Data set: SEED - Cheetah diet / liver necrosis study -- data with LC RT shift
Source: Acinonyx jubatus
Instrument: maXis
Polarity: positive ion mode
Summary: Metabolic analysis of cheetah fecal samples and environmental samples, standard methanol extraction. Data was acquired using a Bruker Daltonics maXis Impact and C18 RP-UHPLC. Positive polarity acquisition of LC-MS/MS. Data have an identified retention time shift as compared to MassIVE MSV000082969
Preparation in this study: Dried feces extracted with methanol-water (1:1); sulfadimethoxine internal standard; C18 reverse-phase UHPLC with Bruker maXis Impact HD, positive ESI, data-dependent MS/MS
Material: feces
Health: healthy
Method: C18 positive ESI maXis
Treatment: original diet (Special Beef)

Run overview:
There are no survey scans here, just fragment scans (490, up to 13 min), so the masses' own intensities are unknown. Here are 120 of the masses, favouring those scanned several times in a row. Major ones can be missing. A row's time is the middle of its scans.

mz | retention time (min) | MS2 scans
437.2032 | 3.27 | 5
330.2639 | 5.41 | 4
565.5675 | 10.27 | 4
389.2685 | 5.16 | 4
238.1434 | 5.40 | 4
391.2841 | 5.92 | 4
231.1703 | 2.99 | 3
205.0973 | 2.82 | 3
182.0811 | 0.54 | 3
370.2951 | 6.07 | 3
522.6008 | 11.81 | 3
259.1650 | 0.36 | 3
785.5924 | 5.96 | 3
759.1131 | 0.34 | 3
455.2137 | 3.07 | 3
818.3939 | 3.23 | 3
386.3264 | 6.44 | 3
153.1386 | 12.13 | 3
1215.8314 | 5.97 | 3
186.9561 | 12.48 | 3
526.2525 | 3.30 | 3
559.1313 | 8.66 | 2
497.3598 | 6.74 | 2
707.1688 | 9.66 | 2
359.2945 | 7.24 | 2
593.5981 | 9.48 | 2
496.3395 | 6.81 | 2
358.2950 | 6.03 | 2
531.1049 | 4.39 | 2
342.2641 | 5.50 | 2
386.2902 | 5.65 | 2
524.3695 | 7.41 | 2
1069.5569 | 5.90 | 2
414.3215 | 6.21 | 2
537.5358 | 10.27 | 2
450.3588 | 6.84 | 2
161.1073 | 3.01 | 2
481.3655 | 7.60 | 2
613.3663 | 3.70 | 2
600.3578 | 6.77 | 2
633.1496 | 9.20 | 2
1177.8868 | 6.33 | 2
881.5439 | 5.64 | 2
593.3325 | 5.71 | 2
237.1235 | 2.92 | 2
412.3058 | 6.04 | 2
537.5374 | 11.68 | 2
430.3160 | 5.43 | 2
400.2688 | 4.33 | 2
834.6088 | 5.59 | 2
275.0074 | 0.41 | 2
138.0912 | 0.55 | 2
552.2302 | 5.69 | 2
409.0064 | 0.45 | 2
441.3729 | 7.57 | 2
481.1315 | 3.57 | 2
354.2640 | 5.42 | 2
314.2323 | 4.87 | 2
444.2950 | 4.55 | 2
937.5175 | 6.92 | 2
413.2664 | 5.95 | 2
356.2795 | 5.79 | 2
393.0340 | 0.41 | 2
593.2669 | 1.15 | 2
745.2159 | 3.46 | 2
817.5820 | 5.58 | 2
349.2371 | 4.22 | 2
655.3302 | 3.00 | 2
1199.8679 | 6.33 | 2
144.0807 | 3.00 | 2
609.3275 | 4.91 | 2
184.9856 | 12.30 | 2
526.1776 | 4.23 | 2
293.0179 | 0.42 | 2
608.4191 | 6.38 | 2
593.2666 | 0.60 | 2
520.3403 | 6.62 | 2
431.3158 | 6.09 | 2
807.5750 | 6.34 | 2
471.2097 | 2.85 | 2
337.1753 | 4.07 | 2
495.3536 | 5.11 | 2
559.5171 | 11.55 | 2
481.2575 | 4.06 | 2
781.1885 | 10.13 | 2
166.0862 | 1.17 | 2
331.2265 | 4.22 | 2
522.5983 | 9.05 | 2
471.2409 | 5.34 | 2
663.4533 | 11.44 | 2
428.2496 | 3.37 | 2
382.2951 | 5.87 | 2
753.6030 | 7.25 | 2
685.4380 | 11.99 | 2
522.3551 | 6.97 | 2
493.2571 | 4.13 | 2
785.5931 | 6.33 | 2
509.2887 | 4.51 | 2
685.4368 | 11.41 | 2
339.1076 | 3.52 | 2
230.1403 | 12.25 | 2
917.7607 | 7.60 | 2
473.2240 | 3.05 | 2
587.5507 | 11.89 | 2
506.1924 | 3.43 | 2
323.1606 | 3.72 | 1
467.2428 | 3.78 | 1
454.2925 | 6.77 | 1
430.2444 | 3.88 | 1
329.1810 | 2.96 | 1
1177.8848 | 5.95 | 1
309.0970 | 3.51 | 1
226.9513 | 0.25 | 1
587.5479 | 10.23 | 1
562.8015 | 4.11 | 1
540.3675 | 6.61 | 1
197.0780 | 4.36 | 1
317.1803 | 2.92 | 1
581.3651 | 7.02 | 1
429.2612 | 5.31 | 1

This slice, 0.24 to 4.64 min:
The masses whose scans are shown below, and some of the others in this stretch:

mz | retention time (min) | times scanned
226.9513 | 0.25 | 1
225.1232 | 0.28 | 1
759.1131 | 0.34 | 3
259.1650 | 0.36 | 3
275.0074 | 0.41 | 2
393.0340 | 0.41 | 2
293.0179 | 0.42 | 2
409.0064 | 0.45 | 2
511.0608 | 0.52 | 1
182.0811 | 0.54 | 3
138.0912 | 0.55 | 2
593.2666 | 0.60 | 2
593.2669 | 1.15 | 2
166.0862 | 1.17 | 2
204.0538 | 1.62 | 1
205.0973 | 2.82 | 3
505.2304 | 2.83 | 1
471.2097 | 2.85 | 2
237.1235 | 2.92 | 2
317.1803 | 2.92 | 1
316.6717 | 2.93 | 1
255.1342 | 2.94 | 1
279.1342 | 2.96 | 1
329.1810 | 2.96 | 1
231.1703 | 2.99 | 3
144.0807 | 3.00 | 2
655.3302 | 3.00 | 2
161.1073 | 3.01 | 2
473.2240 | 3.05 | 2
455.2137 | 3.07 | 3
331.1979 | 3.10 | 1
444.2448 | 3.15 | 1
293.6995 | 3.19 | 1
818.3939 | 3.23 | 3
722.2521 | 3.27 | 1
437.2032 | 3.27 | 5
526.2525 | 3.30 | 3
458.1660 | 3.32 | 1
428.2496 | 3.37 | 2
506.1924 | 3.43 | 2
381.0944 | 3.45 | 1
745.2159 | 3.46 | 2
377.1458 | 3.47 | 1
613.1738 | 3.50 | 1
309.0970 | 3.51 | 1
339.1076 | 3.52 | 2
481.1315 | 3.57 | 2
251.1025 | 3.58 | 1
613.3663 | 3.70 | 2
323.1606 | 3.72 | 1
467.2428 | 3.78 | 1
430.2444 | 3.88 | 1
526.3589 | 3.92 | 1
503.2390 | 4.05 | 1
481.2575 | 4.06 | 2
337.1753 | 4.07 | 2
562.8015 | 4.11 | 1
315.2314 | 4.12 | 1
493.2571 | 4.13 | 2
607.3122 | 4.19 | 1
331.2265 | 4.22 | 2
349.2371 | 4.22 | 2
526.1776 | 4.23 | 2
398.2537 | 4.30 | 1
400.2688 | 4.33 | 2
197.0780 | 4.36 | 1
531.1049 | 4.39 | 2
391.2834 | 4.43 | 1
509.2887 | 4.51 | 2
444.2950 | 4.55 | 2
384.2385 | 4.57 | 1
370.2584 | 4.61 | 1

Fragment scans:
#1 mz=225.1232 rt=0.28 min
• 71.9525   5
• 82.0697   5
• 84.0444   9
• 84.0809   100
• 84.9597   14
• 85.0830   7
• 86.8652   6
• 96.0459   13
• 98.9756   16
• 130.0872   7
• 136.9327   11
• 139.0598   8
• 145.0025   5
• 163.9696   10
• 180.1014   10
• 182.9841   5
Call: Composition C11H17N2O3+; not identified further. Estimated probability 0.93.
Annotated peaks: 84.0444 C4H6NO+; 84.0809 C5H10N+; 180.1014 C10H14NO2+ (CH3NO lost)

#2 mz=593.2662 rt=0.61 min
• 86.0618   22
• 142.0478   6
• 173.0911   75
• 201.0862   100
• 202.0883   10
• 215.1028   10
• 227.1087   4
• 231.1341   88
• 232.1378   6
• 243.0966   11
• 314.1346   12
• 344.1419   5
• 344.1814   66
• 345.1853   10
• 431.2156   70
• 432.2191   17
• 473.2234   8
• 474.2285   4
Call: Ion C24H41N4O13+, likely [M+H]+ of C24H40N4O13; structure open. Estimated probability 0.93. Class: Carboxylic acids and derivatives.
Annotated peaks: 173.0911 C7H13N2O3+; 201.0862 C8H13N2O4+; 215.1028 C9H15N2O4+; 231.1341 C10H19N2O4+; 243.0966 C10H15N2O5+; 314.1346 C13H20N3O6+; 344.1814 C15H26N3O6+; 431.2156 C23H31N2O6+; 474.2285 C17H36N3O12+
Chance of each structure for C24H40N4O13 [M+H]+: CC(C)C(NC(=O)C1CC(O)CN1C(=O)C1CC(O)CN1C(=O)C(N)COC1OC(CO)C(O)C(O)C1O)C(=O)O (in silico) 0.14; not listed 0.86

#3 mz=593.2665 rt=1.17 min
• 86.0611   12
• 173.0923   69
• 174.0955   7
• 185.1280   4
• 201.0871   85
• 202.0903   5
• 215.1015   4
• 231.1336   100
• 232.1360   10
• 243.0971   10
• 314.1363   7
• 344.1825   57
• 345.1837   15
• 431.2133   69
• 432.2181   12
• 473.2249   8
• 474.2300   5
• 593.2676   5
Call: Ion C24H41N4O13+, likely [M+H]+ of C24H40N4O13; structure open. Estimated probability 0.93. Class: Carboxylic acids and derivatives.
Annotated peaks: 173.0923 C7H13N2O3+; 185.1280 C9H17N2O2+; 201.0871 C8H13N2O4+; 215.1015 C9H15N2O4+; 231.1336 C10H19N2O4+; 243.0971 C10H15N2O5+; 431.2133 C18H31N4O8+; 473.2249 C20H33N4O9+; 474.2300 C17H36N3O12+; 593.2676 precursor
Chance of each structure for C24H40N4O13 [M+H]+: CC(C)C(NC(=O)C1CC(O)CN1C(=O)C1CC(O)CN1C(=O)C(N)COC1OC(CO)C(O)C(O)C1O)C(=O)O (in silico) 0.14; not listed 0.86

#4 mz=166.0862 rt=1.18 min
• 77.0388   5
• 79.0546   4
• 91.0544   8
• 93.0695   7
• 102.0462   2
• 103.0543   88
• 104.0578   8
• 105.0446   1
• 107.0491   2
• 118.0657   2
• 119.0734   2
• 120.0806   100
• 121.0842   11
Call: Neutral formula C9H11NO2 ([M+H]+); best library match Phenylalanine, SMILES NC(Cc1ccccc1)C(=O)O. No standard was run, so an isomer is possible. Class: Organic acids and derivatives / Carboxylic acids and derivatives.
Annotated peaks: 79.0546 C6H7+ (*c1ccccc1); 91.0544 C7H7+ benzyl/tropylium; 93.0695 C7H9+ (*Cc1ccccc1); 103.0543 C8H7+ (CH5NO2 lost); 120.0806 C8H10N+ phenylalanine immonium

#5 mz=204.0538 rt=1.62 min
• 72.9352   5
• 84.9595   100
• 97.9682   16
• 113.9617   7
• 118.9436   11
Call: Reads as inorganic or metal-containing ion. Estimated probability 0.80.

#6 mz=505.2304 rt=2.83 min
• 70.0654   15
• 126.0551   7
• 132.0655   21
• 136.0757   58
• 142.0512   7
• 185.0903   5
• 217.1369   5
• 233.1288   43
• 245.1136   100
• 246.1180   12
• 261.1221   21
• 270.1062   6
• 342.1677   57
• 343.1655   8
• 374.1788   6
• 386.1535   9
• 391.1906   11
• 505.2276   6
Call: Ion C24H33N4O8+, likely [M+H]+ of C24H32N4O8; structure open. Estimated probability 0.99. Class: Carboxylic acids and derivatives.
Annotated peaks: 70.0654 C4H8N+; 126.0551 C6H8NO2+; 132.0655 C5H10NO3+; 136.0757 C8H10NO+; 233.1288 C13H17N2O2+; 245.1136 C10H17N2O5+; 261.1221 C14H17N2O3+; 343.1655 C19H23N2O4+; 505.2276 precursor
Chance of each structure for C24H32N4O8 [M+H]+: NC(Cc1ccc(O)cc1)C(=O)N1CCCC1C(=O)N1CC(O)CC1C(=O)N1CC(O)CC1C(=O)O (in silico) 0.17; not listed 0.83

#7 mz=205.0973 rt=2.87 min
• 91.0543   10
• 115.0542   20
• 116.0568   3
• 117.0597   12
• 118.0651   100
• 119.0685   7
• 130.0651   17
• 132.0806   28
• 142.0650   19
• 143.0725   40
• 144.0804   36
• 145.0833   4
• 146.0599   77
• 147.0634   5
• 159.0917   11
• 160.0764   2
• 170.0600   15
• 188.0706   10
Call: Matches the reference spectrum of Tryptophan. Formula C11H12N2O2, ion [M+H]+, structure NC(Cc1c[nH]c2ccccc12)C(=O)O. No standard was run, so an isomer is possible.
Annotated peaks: 91.0543 C7H7+; 115.0542 C9H7+ (C2H6N2O2 lost); 118.0651 C8H8N+ (*c1c[nH]c2ccccc12); 130.0651 C9H8N+ indolylmethyl (quinolinium); 132.0806 C9H10N+ (*Cc1c[nH]c2ccccc12); 142.0650 C10H8N+ (CH5NO2 lost); 143.0725 C10H9N+•; 144.0804 C10H10N+ (CH3NO2 lost); 146.0599 C9H8NO+ (C2H5NO lost); 159.0917 C10H11N2+ tryptophan immonium; 170.0600 C11H8NO+ (H2O + NH3 lost); 188.0706 C11H10NO2+ (NH3 lost)

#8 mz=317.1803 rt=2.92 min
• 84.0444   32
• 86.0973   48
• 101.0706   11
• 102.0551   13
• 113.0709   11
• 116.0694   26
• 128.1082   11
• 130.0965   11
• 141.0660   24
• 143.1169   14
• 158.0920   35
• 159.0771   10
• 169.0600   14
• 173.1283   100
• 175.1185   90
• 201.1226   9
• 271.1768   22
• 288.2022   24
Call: Fragments with one fitting formula: 173.1283 C8H17N2O2+, 169.0600 C7H9N2O3+, 158.0920 C6H12N3O2+, 141.0660 C6H9N2O2+, 113.0709 C5H9N2O+, 102.0551 C4H8NO2+, 101.0706 C4H9N2O+, 84.0444 C4H6NO+. Commonly read as 84.0444 (glutamate or glutamine fragment), though other structures fit.

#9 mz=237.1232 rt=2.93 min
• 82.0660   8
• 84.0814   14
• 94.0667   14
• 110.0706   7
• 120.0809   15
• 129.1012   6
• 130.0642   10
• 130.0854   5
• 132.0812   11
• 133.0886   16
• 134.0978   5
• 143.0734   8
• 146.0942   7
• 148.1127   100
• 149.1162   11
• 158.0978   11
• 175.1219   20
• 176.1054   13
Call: Composition C12H17N2O3+; not identified further. Estimated probability 0.99.
Annotated peaks: 82.0660 C5H8N+; 84.0814 C5H10N+; 120.0809 C8H10N+; 129.1012 C6H13N2O+; 130.0642 C9H8N+; 130.0854 C6H12NO2+; 132.0812 C9H10N+; 148.1127 C10H14N+ (C2H3NO3 lost); 175.1219 C11H15N2+ (CH2O3 lost)

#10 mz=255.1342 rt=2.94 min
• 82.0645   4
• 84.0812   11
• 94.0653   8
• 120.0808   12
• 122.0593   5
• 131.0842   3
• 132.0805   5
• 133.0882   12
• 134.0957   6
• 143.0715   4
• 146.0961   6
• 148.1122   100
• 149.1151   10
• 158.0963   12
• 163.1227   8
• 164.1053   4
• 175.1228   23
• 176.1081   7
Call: Ion C12H19N2O4+, likely [M+H]+ of C12H18N2O4; structure open. Estimated probability 0.90.
Annotated peaks: 84.0812 C5H10N+; 94.0653 C6H8N+; 120.0808 C8H10N+; 122.0593 C7H8NO+; 132.0805 C9H10N+; 133.0882 C9H11N+•; 134.0957 C9H12N+; 146.0961 C10H12N+; 148.1122 C10H14N+; 158.0963 C11H12N+; 163.1227 C10H15N2+ (C2H4O4 lost); 175.1228 C11H15N2+ (CH4O4 lost)

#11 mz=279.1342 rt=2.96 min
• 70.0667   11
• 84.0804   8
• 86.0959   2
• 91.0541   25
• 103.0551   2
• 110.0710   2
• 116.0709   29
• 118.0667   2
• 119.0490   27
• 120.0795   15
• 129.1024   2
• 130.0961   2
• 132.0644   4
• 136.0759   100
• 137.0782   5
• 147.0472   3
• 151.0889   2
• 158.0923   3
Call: Formula C14H18N2O4, ion [M+H]+. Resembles tyrosyl-proline (c1(CC(N)C(=O)N2CCCC2C(=O)O)ccc(O)cc1) but not peak for peak; possibly an isomer.
Annotated peaks: 84.0804 C5H10N+; 86.0959 C5H12N+; 91.0541 C7H7+; 116.0709 C5H10NO2+; 119.0490 C8H7O+; 136.0759 C8H10NO+

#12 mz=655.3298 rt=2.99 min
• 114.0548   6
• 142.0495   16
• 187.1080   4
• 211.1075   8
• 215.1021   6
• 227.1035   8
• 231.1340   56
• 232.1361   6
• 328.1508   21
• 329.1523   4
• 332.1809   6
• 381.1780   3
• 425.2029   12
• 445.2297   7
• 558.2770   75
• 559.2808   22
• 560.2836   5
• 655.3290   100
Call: Ion C29H47N6O11+, likely [M+H]+ of C29H46N6O11; structure open. Estimated probability 0.96.
Annotated peaks: 114.0548 C5H8NO2+; 142.0495 C6H8NO3+; 187.1080 C8H15N2O3+; 211.1075 C10H15N2O3+; 215.1021 C9H15N2O4+; 227.1035 C11H11N6+; 328.1508 C14H22N3O6+; 332.1809 C14H26N3O6+; 445.2297 C19H33N4O8+; 558.2770 C24H40N5O10+ (C5H7NO lost); 655.3290 precursor
Chance of each structure for C29H46N6O11 [M+H]+: CC(C)C(NC(=O)C1CC(O)CN1C(=O)C(NC(=O)C1CC(O)CN1C(=O)C1CC(O)CN1C(=O)C1CCCN1)C(C)O)C(=O)O (in silico) 0.16; not listed 0.84

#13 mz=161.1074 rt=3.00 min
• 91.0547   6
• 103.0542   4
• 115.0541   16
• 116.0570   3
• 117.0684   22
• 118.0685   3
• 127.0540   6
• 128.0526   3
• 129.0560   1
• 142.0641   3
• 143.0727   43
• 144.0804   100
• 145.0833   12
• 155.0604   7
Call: Likely Tryptamine, NCCc1c[nH]c2ccccc12 (C10H12N2, [M+H]+). Estimated probability 0.83. Class: Indoles and derivatives.
Annotated peaks: 91.0547 C7H7+ (C3H6N2 lost); 115.0541 C9H7+ (CH6N2 lost); 143.0727 C10H9N+•; 144.0804 C10H10N+ (NH3 lost)
Chance of each structure for C10H12N2 [M+H]+: Tryptamine, NCCc1c[nH]c2ccccc12 0.83; not listed 0.17

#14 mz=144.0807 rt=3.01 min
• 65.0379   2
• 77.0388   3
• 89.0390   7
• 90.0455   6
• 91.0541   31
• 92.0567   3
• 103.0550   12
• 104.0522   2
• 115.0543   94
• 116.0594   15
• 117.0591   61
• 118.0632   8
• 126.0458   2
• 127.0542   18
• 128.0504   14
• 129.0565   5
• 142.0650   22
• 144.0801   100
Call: Appears at about the same time as scan 13, and the two masses fit one molecule, C10H12N2, as [M+H]+ there and [M+H-NH3]+ here. The ion is then C10H10N+.
Annotated peaks: 89.0390 C7H5+ (C3H5N lost); 91.0541 C7H7+ (C3H3N lost); 103.0550 C8H7+ (C2H3N lost); 115.0543 C9H7+ (CH3N lost); 127.0542 C10H7+ (NH3 lost); 144.0801 precursor

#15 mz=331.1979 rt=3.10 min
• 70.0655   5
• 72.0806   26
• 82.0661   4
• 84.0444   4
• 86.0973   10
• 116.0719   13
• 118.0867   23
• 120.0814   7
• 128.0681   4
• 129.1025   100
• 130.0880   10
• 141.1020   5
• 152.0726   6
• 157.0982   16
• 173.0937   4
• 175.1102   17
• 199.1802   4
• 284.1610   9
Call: Ion C14H27N4O5+, likely [M+H]+ of C14H26N4O5; structure open. Estimated probability 0.94.
Annotated peaks: 70.0655 C4H8N+; 72.0806 C4H10N+; 84.0444 C4H6NO+; 86.0973 C5H12N+; 118.0867 C5H12NO2+; 120.0814 C8H10N+; 129.1025 C6H13N2O+; 141.1020 C7H13N2O+; 175.1102 C10H13N3+•; 284.1610 C13H22N3O4+ (CH5NO lost)
Chance of each structure for C14H26N4O5 [M+H]+: CC(C)C(NC(=O)CNC(=O)C(NC(=O)CN)C(C)C)C(=O)O (in silico) 0.20; CC(C)C(NC(=O)CN)C(=O)OC(=O)C(NC(=O)CN)C(C)C 0.05; not listed 0.75

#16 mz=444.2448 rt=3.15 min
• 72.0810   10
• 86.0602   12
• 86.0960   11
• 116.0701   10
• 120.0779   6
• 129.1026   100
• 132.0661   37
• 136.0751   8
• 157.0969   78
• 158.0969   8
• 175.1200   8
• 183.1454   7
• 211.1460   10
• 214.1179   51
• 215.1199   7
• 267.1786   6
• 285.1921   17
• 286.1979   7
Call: Ion C19H34N5O7+, likely [M+H]+ of C19H33N5O7; structure open. Estimated probability 0.95.
Annotated peaks: 72.0810 C4H10N+; 86.0602 C4H8NO+; 86.0960 C5H12N+; 116.0701 C5H10NO2+; 129.1026 C6H13N2O+; 132.0661 C5H10NO3+; 136.0751 C8H10NO+; 157.0969 C7H13N2O2+; 158.0969 C11H12N+; 214.1179 C9H16N3O3+; 285.1921 C13H25N4O3+
Chance of each structure for C19H33N5O7 [M+H]+: CC(C)C(NC(=O)CN)C(=O)NCC(=O)NC(C(=O)N1CC(O)CC1C(=O)O)C(C)C (in silico) 0.18; not listed 0.82

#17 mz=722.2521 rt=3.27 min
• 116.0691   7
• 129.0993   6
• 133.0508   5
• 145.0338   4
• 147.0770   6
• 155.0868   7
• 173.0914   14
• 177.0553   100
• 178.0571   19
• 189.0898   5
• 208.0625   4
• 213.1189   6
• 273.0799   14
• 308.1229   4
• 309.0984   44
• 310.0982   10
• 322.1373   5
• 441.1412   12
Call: Fragments with one fitting formula: 173.0914 C7H13N2O3+, 133.0508 C6H5N4+.

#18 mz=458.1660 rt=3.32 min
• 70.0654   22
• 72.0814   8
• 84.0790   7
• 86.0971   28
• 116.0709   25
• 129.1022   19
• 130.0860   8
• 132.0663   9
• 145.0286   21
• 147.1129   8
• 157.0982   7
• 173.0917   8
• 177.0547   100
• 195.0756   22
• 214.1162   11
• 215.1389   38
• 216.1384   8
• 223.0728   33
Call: Tentative composition C20H28NO11+. A better scan would help confirm this. Estimated probability 0.88.
Annotated peaks: 145.0286 C9H5O2+; 177.0547 C10H9O3+; 216.1384 C14H18NO+

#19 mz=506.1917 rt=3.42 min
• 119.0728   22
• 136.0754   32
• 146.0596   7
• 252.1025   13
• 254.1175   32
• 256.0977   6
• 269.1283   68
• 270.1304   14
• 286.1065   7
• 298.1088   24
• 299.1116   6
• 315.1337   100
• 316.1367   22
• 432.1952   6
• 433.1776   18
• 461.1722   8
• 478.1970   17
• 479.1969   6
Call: Ion C27H28N3O7+, likely [M+H]+ of C27H27N3O7; structure open. Estimated probability 0.99.
Annotated peaks: 119.0728 C8H9N+•; 136.0754 C8H10NO+; 146.0596 C9H8NO+; 252.1025 C16H14NO2+; 254.1175 C16H16NO2+; 256.0977 C15H14NO3+; 269.1283 C16H17N2O2+; 286.1065 C16H16NO4+; 298.1088 C20H14N2O+•; 315.1337 C17H19N2O4+; 461.1722 C26H25N2O6+ (CH3NO lost); 478.1970 C26H28N3O6+ (CO lost)
Chance of each structure for C27H27N3O7 [M+H]+: NC1Cc2ccc(O)c(c2)Oc2ccc(cc2)CC(C(=O)O)NC(=O)C(Cc2ccc(O)cc2)NC1=O (in silico) 0.14; NC1Cc2ccc(cc2)Oc2cc(ccc2O)CC(C(=O)O)N=C(O)C(Cc2ccc(O)cc2)N=C1O (in silico) 0.03; not listed 0.83

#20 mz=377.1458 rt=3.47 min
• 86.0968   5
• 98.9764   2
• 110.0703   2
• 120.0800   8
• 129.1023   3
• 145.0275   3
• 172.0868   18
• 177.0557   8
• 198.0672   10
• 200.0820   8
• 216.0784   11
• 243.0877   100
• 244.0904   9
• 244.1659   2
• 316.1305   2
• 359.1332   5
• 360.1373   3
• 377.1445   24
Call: Formula C17H20N4O6, ion [M+H]+. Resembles Riboflavin (Cc1cc2nc3c(=O)[nH]c(=O)nc-3n(CC(O)C(O)C(O)CO)c2cc1C) but not peak for peak; possibly an isomer.
Annotated peaks: 172.0868 C10H10N3+; 200.0820 C11H10N3O+; 243.0877 C12H11N4O2+; 359.1332 C17H19N4O5+ (H2O lost); 377.1445 precursor

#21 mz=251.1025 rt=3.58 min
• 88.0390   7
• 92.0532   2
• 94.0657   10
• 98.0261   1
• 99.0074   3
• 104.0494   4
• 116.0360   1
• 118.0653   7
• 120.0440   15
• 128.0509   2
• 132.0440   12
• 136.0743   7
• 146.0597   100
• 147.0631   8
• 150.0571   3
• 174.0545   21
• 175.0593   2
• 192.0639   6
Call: C12H14N2O4, [M+H]+: O=C(C)NC(CC(=O)c1ccccc1N)C(=O)O or an isomer (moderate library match).
Annotated peaks: 88.0390 C3H6NO2+; 94.0657 C6H8N+; 99.0074 C4H3O3+; 104.0494 C7H6N+; 120.0440 C7H6NO+; 132.0440 C8H6NO+; 146.0597 C9H8NO+; 174.0545 C10H8NO2+ (C2H7NO2 lost)

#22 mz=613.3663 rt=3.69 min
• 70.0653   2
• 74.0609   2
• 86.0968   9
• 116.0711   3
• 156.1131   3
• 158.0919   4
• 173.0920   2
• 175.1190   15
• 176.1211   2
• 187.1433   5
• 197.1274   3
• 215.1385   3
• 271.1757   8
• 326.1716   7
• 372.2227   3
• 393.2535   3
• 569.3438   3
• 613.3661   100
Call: Ion C27H49N8O8+, likely [M+H]+ of C27H48N8O8; structure open. Estimated probability 0.93. Class: Polypeptides.
Annotated peaks: 70.0653 C4H8N+; 74.0609 C3H8NO+; 86.0968 C5H12N+; 116.0711 C5H10NO2+; 156.1131 C7H14N3O+; 158.0919 C6H12N3O2+; 173.0920 C7H13N2O3+; 175.1190 C6H15N4O2+; 187.1433 C9H19N2O2+; 197.1274 C10H17N2O2+; 215.1385 C10H19N2O3+; 271.1757 C12H23N4O3+; 613.3661 precursor

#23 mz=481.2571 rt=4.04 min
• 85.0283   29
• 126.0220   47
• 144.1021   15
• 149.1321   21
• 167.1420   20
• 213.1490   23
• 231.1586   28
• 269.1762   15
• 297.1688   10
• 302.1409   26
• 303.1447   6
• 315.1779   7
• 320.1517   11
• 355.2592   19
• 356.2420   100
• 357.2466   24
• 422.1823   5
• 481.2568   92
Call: Ion C21H41N2O8S+, likely [M+H]+ of C21H40N2O8S; structure open. Estimated probability 0.96.
Annotated peaks: 85.0283 C4H5O2+; 126.0220 C2H8NO3S+; 144.1021 C7H14NO2+; 149.1321 C11H17+; 167.1420 C11H19O+; 213.1490 C12H21O3+; 231.1586 C12H23O4+; 269.1762 C18H23NO+•; 297.1688 C16H25O5+; 302.1409 C14H24NO4S+; 315.1779 C20H27OS+; 320.1517 C14H26NO5S+; 355.2592 C19H35N2O4+; 356.2420 C19H34NO5+; 422.1823 C18H32NO8S+ (C3H9N lost); 481.2568 precursor
Chance of each structure for C21H40N2O8S [M+H]+: C[N+](C)(C)CC(CC(=O)[O-])OC(=O)CCCCCCCCCCC(=O)NCCS(=O)(=O)O (in silico) 0.22; not listed 0.78

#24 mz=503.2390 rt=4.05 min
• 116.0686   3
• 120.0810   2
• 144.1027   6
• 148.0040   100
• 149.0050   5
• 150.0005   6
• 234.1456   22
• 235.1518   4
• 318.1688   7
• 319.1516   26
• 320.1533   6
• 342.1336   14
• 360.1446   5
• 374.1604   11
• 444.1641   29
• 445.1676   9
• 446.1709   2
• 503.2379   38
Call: Comes out with scan 23, and together they fit one molecule, C21H40N2O8S, as [M+H]+ there and [M+Na]+ here. That would make the ion C21H40N2NaO8S+.
Annotated peaks: 144.1027 C7H14NO2+; 148.0040 C2H7NNaO3S+; 234.1456 C12H21NNaO2+; 342.1336 C14H25NNaO5S+; 360.1446 C14H27NNaO6S+; 374.1604 C15H29NNaO6S+; 444.1641 C18H31NNaO8S+ (C3H9N lost); 503.2379 precursor
Chance of each structure for C21H40N2O8S [M+Na]+: C[N+](C)(C)CC(CC(=O)[O-])OC(=O)CCCCCCCCCCC(=O)NCCS(=O)(=O)O (in silico) 0.22; not listed 0.78

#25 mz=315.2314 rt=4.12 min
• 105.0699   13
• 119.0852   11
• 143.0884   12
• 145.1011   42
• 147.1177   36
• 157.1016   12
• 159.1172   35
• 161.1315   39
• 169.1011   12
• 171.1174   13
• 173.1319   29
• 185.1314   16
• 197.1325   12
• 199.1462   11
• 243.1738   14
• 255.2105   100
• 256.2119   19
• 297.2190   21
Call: Composition C21H31O2+; not identified further. Estimated probability 1.00. Class: Steroids and steroid derivatives.
Annotated peaks: 105.0699 C8H9+; 119.0852 C9H11+; 145.1011 C11H13+; 147.1177 C11H15+; 157.1016 C12H13+; 159.1172 C12H15+; 161.1315 C12H17+; 169.1011 C13H13+; 171.1174 C13H15+; 173.1319 C13H17+; 185.1314 C14H17+; 197.1325 C15H17+; 243.1738 C17H23O+ (C4H8O lost); 255.2105 C19H27+ (C2H4O2 lost)

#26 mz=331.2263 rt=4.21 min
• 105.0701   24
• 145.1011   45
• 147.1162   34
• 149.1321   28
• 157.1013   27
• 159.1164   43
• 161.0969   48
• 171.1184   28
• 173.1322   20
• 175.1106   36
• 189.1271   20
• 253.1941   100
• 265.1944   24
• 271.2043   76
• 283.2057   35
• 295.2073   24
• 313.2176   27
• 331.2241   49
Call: Composition C21H31O3+; not identified further. Estimated probability 1.00.
Annotated peaks: 105.0701 C8H9+; 145.1011 C11H13+; 147.1162 C11H15+; 149.1321 C11H17+; 157.1013 C12H13+; 159.1164 C12H15+; 161.0969 C11H13O+; 173.1322 C13H17+; 189.1271 C13H17O+; 253.1941 C19H25+ (C2H6O3 lost); 265.1944 C20H25+; 271.2043 C19H27O+ (C2H4O2 lost); 283.2057 C20H27O+ (CH4O2 lost); 331.2241 precursor
Chance of each structure for C21H30O3 [M+H]+: CC(=O)OC1CCC2(C)C(CCC3C4=CCC(=O)C4(C)CCC32)C1 0.11; CC(=O)OC1CCC2(C)C(CCC3C4=CC(=O)CC4(C)CCC32)C1 0.07; CC(=O)OC1CCC2(C)C(CCC3C4CCC(=O)C(C)=C4CC32)C1 0.05; CC(=O)OC1CCC2(C)C3=CC(=O)C4(C)CCCC4C3CCC2C1 0.04; not listed 0.73

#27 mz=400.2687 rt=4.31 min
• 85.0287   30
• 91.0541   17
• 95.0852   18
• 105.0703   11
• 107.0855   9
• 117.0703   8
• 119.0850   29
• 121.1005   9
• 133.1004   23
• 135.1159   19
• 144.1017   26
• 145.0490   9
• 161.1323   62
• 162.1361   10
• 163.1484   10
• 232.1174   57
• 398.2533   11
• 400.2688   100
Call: CAR 14:2;O2, C21H37NO6, [M+H]+; acylcarnitine by its class-specific fragments.
Annotated peaks: 85.0287 C4H5O2+; 91.0541 C7H7+; 95.0852 C7H11+; 105.0703 C8H9+; 107.0855 C8H11+; 117.0703 C9H9+; 119.0850 C9H11+; 121.1005 C9H13+; 133.1004 C10H13+; 135.1159 C10H15+; 144.1017 C7H14NO2+; 145.0490 C6H9O4+; 161.1323 C12H17+; 163.1484 C12H19+; 232.1174 C10H18NO5+; 400.2688 precursor

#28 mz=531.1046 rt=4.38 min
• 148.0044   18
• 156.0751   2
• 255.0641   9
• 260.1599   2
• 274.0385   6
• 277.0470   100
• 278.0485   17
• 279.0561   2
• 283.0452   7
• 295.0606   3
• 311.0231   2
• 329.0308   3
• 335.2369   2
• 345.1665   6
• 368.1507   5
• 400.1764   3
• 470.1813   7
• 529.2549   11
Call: Composition C30H20NaO8+; not identified further. Estimated probability 0.94.
Annotated peaks: 255.0641 C15H11O4+; 277.0470 C15H10NaO4+; 283.0452 C12H11O8+

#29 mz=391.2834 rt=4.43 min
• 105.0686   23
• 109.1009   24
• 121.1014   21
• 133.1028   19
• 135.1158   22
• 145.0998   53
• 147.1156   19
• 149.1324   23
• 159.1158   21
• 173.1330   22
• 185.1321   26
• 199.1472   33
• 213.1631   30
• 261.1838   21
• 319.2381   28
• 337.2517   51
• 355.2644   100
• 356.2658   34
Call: Composition C24H39O4+; not identified further. Estimated probability 1.00. Class: Steroids and steroid derivatives.
Annotated peaks: 109.1009 C8H13+; 121.1014 C9H13+; 135.1158 C10H15+; 149.1324 C11H17+; 159.1158 C12H15+; 173.1330 C13H17+; 185.1321 C14H17+; 199.1472 C15H19+; 213.1631 C16H21+; 261.1838 C17H25O2+; 337.2517 C24H33O+ (3 H2O lost); 355.2644 C24H35O2+ (2 H2O lost)
Chance of each structure: Muricholic acid, CC(CCC(=O)O)C1CCC2C3C(O)C(O)C4CC(O)CCC4(C)C3CCC12C as [M+H-H2O]+ 0.04; CC(CCC(=O)O)C1CCC2C3CC(=O)C4CC(O)CCC4(C)C3CCC12C as [M+H]+ 0.04; Apocholic acid, CC(CCC(=O)O)C1CCC2=C3CCC4CC(O)CCC4(C)C3CC(O)C21C as [M+H]+ 0.03; not listed 0.89

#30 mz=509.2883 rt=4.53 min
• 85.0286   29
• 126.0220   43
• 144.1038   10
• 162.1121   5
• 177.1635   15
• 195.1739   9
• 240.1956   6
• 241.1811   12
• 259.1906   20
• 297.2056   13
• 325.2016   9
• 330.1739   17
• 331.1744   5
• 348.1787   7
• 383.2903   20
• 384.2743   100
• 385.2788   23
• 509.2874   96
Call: Ion C23H45N2O8S+, likely [M+H]+ of C23H44N2O8S; structure open. Estimated probability 0.95. Class: Fatty Acyls.
Annotated peaks: 85.0286 C4H5O2+; 126.0220 C2H8NO3S+; 162.1121 C7H16NO3+; 177.1635 C13H21+; 195.1739 C13H23O+; 240.1956 C14H26NO2+; 259.1906 C14H27O4+; 297.2056 C17H29O4+; 325.2016 C18H29O5+; 330.1739 C16H28NO4S+; 383.2903 C21H39N2O4+; 384.2743 C21H38NO5+; 509.2874 precursor
Chance of each structure for C23H44N2O8S [M+H]+: C[N+](C)(C)CC(CC(=O)[O-])OC(=O)CCCCCCCCCCCCC(=O)NCCS(=O)(=O)O (in silico) 0.22; not listed 0.78

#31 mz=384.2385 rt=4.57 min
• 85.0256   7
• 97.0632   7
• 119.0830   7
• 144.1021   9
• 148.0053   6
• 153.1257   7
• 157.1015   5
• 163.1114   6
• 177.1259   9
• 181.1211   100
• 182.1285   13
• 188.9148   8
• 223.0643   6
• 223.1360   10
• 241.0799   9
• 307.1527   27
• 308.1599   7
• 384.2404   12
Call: Fragments with one fitting formula: 157.1015 C12H13+, 144.1021 C7H14NO2+.

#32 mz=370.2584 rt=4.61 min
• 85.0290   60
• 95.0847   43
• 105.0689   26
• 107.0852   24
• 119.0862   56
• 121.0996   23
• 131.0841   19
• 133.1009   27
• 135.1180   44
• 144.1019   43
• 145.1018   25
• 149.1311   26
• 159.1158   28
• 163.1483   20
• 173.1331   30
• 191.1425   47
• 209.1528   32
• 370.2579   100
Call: [M+H]+ of CAR 13:2;O, C20H35NO5 (rule-based lipid annotation). The places of the oxygens and of any double bond are not determined.
Annotated peaks: 85.0290 C4H5O2+; 95.0847 C7H11+; 105.0689 C8H9+; 107.0852 C8H11+; 119.0862 C9H11+; 133.1009 C10H13+; 144.1019 C7H14NO2+; 145.1018 C11H13+; 159.1158 C12H15+; 163.1483 C12H19+; 173.1331 C13H17+; 191.1425 C13H19O+; 209.1528 C13H21O2+; 370.2579 precursor

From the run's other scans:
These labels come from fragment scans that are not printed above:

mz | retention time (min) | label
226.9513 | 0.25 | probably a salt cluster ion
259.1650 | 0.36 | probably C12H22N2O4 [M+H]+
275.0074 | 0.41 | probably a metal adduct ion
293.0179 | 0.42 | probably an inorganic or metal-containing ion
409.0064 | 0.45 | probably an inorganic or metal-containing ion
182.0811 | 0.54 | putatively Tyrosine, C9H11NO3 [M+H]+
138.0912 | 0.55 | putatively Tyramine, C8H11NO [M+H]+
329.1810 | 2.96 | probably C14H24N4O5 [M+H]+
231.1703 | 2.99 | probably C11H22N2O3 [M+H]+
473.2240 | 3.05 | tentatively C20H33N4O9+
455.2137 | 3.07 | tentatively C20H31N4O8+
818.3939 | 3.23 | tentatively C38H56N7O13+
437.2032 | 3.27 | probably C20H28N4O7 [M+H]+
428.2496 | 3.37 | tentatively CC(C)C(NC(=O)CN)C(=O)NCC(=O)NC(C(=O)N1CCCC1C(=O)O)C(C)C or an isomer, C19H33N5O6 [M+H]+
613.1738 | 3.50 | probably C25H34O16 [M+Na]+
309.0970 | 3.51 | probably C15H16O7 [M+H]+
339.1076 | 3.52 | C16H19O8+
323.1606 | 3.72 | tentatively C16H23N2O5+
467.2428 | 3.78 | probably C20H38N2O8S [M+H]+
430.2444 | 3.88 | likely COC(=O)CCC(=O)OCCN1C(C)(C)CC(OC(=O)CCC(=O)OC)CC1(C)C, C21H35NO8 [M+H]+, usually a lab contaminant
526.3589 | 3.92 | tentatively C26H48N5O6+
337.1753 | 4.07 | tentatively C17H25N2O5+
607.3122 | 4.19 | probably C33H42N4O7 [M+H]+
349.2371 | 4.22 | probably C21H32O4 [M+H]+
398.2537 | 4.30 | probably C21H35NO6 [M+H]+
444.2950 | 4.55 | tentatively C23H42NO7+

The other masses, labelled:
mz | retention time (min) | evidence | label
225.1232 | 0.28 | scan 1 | C11H17N2O3+
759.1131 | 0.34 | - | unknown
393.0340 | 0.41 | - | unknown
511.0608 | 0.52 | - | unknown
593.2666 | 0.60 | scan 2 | probably C24H40N4O13 [M+H]+
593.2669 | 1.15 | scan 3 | probably C24H40N4O13 [M+H]+
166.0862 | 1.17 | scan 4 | putatively Phenylalanine, C9H11NO2 [M+H]+
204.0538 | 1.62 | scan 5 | probably an inorganic or metal-containing ion
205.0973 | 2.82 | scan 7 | putatively Tryptophan, C11H12N2O2 [M+H]+
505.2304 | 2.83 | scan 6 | probably C24H32N4O8 [M+H]+
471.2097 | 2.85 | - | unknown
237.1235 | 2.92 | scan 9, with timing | probably [M+H-H2O]+ of the molecule that gives 255.1342 (C12H18N2O4)
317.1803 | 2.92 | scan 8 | unknown
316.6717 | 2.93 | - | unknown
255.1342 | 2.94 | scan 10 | probably C12H18N2O4 [M+H]+
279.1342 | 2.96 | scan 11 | tentatively tyrosyl-proline or an isomer, C14H18N2O4 [M+H]+
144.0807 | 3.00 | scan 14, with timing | probably [M+H-NH3]+ of the molecule that gives 161.1073 (likely Tryptamine)
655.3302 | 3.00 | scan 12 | probably C29H46N6O11 [M+H]+
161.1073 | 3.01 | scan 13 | likely Tryptamine, C10H12N2 [M+H]+
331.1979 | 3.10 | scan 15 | probably C14H26N4O5 [M+H]+
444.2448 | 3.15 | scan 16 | probably C19H33N5O7 [M+H]+
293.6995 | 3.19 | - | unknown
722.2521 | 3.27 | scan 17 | unknown
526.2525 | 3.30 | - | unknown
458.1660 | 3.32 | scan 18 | tentatively C20H28NO11+
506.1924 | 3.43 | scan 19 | probably C27H27N3O7 [M+H]+
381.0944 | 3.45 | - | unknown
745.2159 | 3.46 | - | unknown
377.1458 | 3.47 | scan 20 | tentatively Riboflavin or an isomer, C17H20N4O6 [M+H]+
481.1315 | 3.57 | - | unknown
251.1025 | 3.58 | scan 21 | tentatively CC(=O)NC(CC(=O)c1ccccc1N)C(=O)O or an isomer, C12H14N2O4 [M+H]+
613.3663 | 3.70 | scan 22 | probably C27H48N8O8 [M+H]+
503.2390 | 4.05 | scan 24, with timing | probably [M+Na]+ of the molecule that gives 481.2575 (C21H40N2O8S)
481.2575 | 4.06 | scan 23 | probably C21H40N2O8S [M+H]+
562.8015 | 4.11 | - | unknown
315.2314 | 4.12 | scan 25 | C21H31O2+
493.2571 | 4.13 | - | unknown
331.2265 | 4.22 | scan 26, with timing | probably [M+H-H2O]+ of the molecule that gives 349.2371 (C21H32O4)
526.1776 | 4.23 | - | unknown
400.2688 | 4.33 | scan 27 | CAR 14:2;O2, C21H37NO6 [M+H]+
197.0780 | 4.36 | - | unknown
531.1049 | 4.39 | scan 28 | C30H20NaO8+
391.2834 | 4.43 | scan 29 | C24H39O4+
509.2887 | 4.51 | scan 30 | probably C23H44N2O8S [M+H]+
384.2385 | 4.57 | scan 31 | unknown
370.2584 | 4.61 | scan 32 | CAR 13:2;O, C20H35NO5 [M+H]+

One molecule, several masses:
- At 2.94 min, 2 masses probably come from one molecule, C12H18N2O4: 255.1342 [M+H]+ and 237.1235 [M+H-H2O]+.
- At 3.01 min, 2 masses probably come from one molecule, likely Tryptamine (C10H12N2): 161.1073 [M+H]+ and 144.0807 [M+H-NH3]+.
- At 4.06 min, 2 masses probably come from one molecule, C21H40N2O8S: 481.2575 [M+H]+ and 503.2390 [M+Na]+.
- At 4.22 min, 2 masses probably come from one molecule, C21H32O4: 349.2371 [M+H]+ and 331.2265 [M+H-H2O]+.